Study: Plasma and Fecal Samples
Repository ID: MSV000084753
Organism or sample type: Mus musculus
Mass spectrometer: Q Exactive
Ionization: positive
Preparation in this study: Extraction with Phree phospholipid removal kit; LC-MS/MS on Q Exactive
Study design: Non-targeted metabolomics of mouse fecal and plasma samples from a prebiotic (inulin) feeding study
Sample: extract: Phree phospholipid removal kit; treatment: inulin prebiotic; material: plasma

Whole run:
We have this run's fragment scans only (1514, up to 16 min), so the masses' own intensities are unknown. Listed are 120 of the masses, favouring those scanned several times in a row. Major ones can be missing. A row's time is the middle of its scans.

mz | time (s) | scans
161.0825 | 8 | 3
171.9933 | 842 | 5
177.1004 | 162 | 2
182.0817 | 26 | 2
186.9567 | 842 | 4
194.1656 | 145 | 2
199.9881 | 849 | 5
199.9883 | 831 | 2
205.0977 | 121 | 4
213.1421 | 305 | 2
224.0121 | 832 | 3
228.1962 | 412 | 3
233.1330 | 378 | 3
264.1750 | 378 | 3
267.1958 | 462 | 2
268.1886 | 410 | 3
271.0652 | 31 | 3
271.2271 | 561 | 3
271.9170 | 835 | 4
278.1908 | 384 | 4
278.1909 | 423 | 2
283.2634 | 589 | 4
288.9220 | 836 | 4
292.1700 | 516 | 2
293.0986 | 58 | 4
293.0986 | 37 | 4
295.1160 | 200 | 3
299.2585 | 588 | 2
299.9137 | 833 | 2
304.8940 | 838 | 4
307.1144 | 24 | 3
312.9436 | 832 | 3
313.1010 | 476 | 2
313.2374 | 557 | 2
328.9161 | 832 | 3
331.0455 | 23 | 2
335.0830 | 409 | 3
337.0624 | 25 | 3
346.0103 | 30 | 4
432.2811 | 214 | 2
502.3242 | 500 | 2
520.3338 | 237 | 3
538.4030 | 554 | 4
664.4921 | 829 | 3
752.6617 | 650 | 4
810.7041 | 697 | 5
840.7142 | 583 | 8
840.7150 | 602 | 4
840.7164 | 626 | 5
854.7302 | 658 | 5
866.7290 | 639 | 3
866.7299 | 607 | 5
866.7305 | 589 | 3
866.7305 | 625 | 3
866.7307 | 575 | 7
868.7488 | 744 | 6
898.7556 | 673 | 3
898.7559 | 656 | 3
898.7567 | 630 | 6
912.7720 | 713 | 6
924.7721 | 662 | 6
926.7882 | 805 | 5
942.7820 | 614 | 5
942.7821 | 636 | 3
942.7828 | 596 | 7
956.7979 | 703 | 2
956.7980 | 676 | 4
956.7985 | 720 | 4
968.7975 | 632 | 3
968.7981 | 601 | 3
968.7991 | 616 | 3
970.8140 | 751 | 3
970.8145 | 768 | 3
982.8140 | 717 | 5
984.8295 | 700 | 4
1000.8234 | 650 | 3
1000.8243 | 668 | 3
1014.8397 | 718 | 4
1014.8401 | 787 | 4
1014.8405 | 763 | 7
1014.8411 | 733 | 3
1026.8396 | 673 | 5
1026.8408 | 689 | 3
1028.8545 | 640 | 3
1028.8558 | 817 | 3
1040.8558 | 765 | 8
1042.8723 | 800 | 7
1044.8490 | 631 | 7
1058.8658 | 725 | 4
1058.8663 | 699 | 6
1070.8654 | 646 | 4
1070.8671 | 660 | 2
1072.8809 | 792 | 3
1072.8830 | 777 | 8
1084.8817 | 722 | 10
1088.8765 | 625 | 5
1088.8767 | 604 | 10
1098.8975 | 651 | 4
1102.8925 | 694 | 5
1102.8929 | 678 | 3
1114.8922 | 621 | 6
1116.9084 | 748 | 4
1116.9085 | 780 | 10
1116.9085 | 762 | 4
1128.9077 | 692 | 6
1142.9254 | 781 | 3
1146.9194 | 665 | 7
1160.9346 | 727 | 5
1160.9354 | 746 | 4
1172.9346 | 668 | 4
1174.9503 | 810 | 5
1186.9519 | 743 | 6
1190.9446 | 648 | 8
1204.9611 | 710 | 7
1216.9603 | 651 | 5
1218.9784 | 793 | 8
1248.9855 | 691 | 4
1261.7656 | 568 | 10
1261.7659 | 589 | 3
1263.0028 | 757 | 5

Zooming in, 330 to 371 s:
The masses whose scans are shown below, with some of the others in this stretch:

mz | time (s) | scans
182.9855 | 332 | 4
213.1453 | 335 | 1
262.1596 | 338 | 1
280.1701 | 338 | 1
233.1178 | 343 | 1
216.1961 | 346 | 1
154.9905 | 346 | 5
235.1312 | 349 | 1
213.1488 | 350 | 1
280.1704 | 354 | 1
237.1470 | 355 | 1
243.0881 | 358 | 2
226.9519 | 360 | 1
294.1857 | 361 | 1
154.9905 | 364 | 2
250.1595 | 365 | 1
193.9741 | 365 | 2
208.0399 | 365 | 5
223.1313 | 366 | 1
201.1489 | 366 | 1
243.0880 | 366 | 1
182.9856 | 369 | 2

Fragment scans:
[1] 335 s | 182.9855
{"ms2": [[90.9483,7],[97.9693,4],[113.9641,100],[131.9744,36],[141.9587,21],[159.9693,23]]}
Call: Likely inorganic or metal-containing ion. Confidence 0.80.

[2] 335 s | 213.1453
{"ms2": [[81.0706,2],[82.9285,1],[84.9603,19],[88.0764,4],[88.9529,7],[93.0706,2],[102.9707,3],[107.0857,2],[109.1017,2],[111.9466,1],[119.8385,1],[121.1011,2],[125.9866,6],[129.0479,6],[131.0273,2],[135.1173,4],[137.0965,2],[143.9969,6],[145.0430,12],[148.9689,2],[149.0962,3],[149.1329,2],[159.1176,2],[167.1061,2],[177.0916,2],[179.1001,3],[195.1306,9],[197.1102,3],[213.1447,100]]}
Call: Unassigned.

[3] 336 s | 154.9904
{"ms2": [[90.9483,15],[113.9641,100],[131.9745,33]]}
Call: Likely inorganic or metal-containing ion. Confidence 0.80.

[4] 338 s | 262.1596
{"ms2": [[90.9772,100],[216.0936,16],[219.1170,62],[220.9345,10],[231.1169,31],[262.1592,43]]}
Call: Composition C19H20N+; not identified further. Confidence 0.99.
Annotated peaks: m/z 216.0936 C17H12+•; m/z 219.1170 C17H15+ (C2H5N lost); m/z 231.1169 C18H15+ (CH5N lost); m/z 262.1592 C19H20N+ (precursor)

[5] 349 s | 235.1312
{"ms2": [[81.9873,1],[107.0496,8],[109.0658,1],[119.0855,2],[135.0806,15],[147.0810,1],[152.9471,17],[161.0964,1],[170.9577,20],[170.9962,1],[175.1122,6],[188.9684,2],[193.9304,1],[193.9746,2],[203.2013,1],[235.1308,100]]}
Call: Composition C12H20NaO3+; not identified further. Another ion of the same compound would help confirm this.

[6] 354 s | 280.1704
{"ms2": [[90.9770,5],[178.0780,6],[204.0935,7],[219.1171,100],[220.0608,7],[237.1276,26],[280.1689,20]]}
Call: Composition C19H22NO+; not identified further. Confidence 0.99.
Annotated peaks: m/z 219.1171 C17H15+ (C2H7NO lost); m/z 237.1276 C17H17O+ (C2H5N lost); m/z 280.1689 C19H22NO+ (precursor)

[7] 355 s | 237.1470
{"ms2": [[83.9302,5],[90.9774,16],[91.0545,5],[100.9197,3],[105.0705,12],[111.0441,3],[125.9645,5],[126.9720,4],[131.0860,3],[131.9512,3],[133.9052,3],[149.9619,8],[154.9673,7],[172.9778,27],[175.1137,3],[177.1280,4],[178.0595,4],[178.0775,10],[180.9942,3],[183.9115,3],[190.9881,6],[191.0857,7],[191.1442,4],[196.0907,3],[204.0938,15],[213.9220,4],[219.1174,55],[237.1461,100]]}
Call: Composition C12H22NaO3+; not identified further. Another ion of the same compound would help confirm this. Some main peaks are unassigned, so the spectrum may be mixed.

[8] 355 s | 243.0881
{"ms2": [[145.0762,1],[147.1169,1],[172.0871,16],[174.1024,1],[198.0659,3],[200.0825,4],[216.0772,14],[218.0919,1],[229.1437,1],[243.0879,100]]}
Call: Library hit: lumichrome; C12H10N4O2; [M+H]+; Cc1cc2nc3nc(O)nc(O)c3nc2cc1C.
Annotated peaks: m/z 172.0871 C10H10N3+ (C2HNO2 lost); m/z 198.0659 C11H8N3O+ (CH3NO lost); m/z 200.0825 C11H10N3O+ (HNCO lost); m/z 216.0772 C11H10N3O2+ (HCN lost); m/z 243.0879 C12H11N4O2+ (precursor)

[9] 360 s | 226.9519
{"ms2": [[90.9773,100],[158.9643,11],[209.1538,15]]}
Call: Likely salt cluster ion. Confidence 0.65.

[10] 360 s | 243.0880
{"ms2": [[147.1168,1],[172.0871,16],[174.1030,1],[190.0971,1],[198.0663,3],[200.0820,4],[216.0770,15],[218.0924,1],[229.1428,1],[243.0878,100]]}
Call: Neutral formula C12H10N4O2 ([M+H]+); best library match lumichrome, SMILES Cc1cc2nc3nc(O)nc(O)c3nc2cc1C.
Annotated peaks: m/z 172.0871 C10H10N3+ (C2HNO2 lost); m/z 198.0663 C11H8N3O+ (CH3NO lost); m/z 200.0820 C11H10N3O+ (HNCO lost); m/z 216.0770 C11H10N3O2+ (HCN lost); m/z 243.0878 C12H11N4O2+ (precursor)

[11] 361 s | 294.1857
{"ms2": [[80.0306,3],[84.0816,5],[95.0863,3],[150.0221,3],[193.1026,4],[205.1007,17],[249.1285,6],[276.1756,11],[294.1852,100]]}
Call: Tentatively E-10-Hydroxyamitriptyline, CN(C)CCC=C1c2ccccc2CC(O)c2ccccc21 (C20H23NO, [M+H]+). Confidence 0.53. Likely class: Dibenzocycloheptenes.
Annotated peaks: m/z 84.0816 C5H10N+; m/z 95.0863 C7H11+; m/z 193.1026 C15H13+; m/z 205.1007 C16H13+ (C4H11NO lost); m/z 249.1285 C18H17O+ (C2H7N lost); m/z 276.1756 C20H22N+ (H2O lost); m/z 294.1852 C20H24NO+ (precursor)
Structure candidates for C20H23NO [M+H]+, most likely first: E-10-Hydroxyamitriptyline, CN(C)CCC=C1c2ccccc2CC(O)c2ccccc21 0.53; CN(C)CCCC1(O)C=c2ccccc2=Cc2ccccc21 0.10; something else 0.37

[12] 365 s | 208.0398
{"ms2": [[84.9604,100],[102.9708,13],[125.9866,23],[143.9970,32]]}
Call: Probably not a sample metabolite as such: calcium adduct ion, CaC7H10N3O2+. Confidence 0.80.

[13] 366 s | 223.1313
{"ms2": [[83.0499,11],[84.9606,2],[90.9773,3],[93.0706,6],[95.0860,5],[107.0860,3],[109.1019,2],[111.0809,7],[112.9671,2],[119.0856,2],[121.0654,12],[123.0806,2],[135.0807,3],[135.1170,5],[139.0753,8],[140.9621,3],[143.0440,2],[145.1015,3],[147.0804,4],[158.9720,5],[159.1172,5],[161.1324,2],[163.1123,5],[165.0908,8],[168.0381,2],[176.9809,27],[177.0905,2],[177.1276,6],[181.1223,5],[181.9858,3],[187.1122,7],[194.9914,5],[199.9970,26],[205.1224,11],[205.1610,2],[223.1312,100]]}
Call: Composition C11H20NaO3+; not identified further. Another ion of the same compound would help confirm this.

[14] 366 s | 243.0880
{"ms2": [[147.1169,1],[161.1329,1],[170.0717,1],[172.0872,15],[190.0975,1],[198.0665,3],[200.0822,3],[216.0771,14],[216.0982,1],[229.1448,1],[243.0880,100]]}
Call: lumichrome, C12H10N4O2, [M+H]+, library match (level 2). SMILES Cc1cc2nc3nc(O)nc(O)c3nc2cc1C.
Annotated peaks: m/z 172.0872 C10H10N3+ (C2HNO2 lost); m/z 198.0665 C11H8N3O+ (CH3NO lost); m/z 200.0822 C11H10N3O+ (HNCO lost); m/z 216.0771 C11H10N3O2+ (HCN lost); m/z 243.0880 C12H11N4O2+ (precursor)

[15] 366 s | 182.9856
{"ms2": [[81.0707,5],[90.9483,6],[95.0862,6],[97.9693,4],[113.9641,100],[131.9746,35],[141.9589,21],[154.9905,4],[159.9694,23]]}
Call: Likely inorganic or metal-containing ion. Confidence 0.80.

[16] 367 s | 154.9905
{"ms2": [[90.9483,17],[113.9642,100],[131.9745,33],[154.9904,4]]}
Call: Probably not a sample metabolite as such: iron adduct ion, FeC4H7N2O+. Confidence 0.92.

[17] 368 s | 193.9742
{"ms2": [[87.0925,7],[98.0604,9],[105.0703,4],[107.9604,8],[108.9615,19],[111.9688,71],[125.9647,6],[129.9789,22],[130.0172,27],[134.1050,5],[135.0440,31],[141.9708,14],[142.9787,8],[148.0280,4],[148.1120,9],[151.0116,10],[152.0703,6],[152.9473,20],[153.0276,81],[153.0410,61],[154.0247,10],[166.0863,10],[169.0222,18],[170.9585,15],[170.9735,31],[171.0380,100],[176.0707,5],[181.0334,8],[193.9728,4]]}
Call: Unassigned.

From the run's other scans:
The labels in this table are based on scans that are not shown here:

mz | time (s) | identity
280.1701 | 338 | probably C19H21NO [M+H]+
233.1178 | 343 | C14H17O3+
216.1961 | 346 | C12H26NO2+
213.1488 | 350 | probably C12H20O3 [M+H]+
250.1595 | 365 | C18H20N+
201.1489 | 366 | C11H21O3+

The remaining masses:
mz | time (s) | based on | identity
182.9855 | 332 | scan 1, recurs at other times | probably an inorganic or metal-containing ion (perhaps background, or a peak's tail)
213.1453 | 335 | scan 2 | unlabelled
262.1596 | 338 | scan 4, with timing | probably [M+H-H2O]+ of the molecule that gives 280.1701 (C19H21NO)
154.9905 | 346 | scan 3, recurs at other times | probably an inorganic or metal-containing ion (perhaps background, or a peak's tail)
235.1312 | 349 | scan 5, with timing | probably [M+Na]+ of the molecule that gives 213.1488 (C12H20O3)
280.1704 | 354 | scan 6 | C19H22NO+
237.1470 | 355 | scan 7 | probably C12H22NaO3+ (the spectrum may be mixed)
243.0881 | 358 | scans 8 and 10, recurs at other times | putatively lumichrome, C12H10N4O2 [M+H]+ (perhaps background, or a peak's tail)
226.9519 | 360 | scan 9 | probably a salt cluster ion
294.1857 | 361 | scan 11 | tentatively E-10-Hydroxyamitriptyline, C20H23NO [M+H]+
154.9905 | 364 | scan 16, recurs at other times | probably an iron adduct ion (perhaps background, or a peak's tail)
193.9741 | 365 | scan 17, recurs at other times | unlabelled (perhaps background, or a peak's tail)
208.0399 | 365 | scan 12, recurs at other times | probably a calcium adduct ion (perhaps background, or a peak's tail)
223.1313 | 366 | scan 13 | probably C11H20NaO3+
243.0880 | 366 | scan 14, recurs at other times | putatively lumichrome, C12H10N4O2 [M+H]+ (perhaps background, or a peak's tail)
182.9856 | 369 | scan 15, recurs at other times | probably an inorganic or metal-containing ion (perhaps background, or a peak's tail)

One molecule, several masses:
- At 338 s, 2 masses probably come from one molecule, C19H21NO: 280.1701 [M+H]+ and 262.1596 [M+H-H2O]+.
- At 350 s, 2 masses probably come from one molecule, C12H20O3: 213.1488 [M+H]+ and 235.1312 [M+Na]+.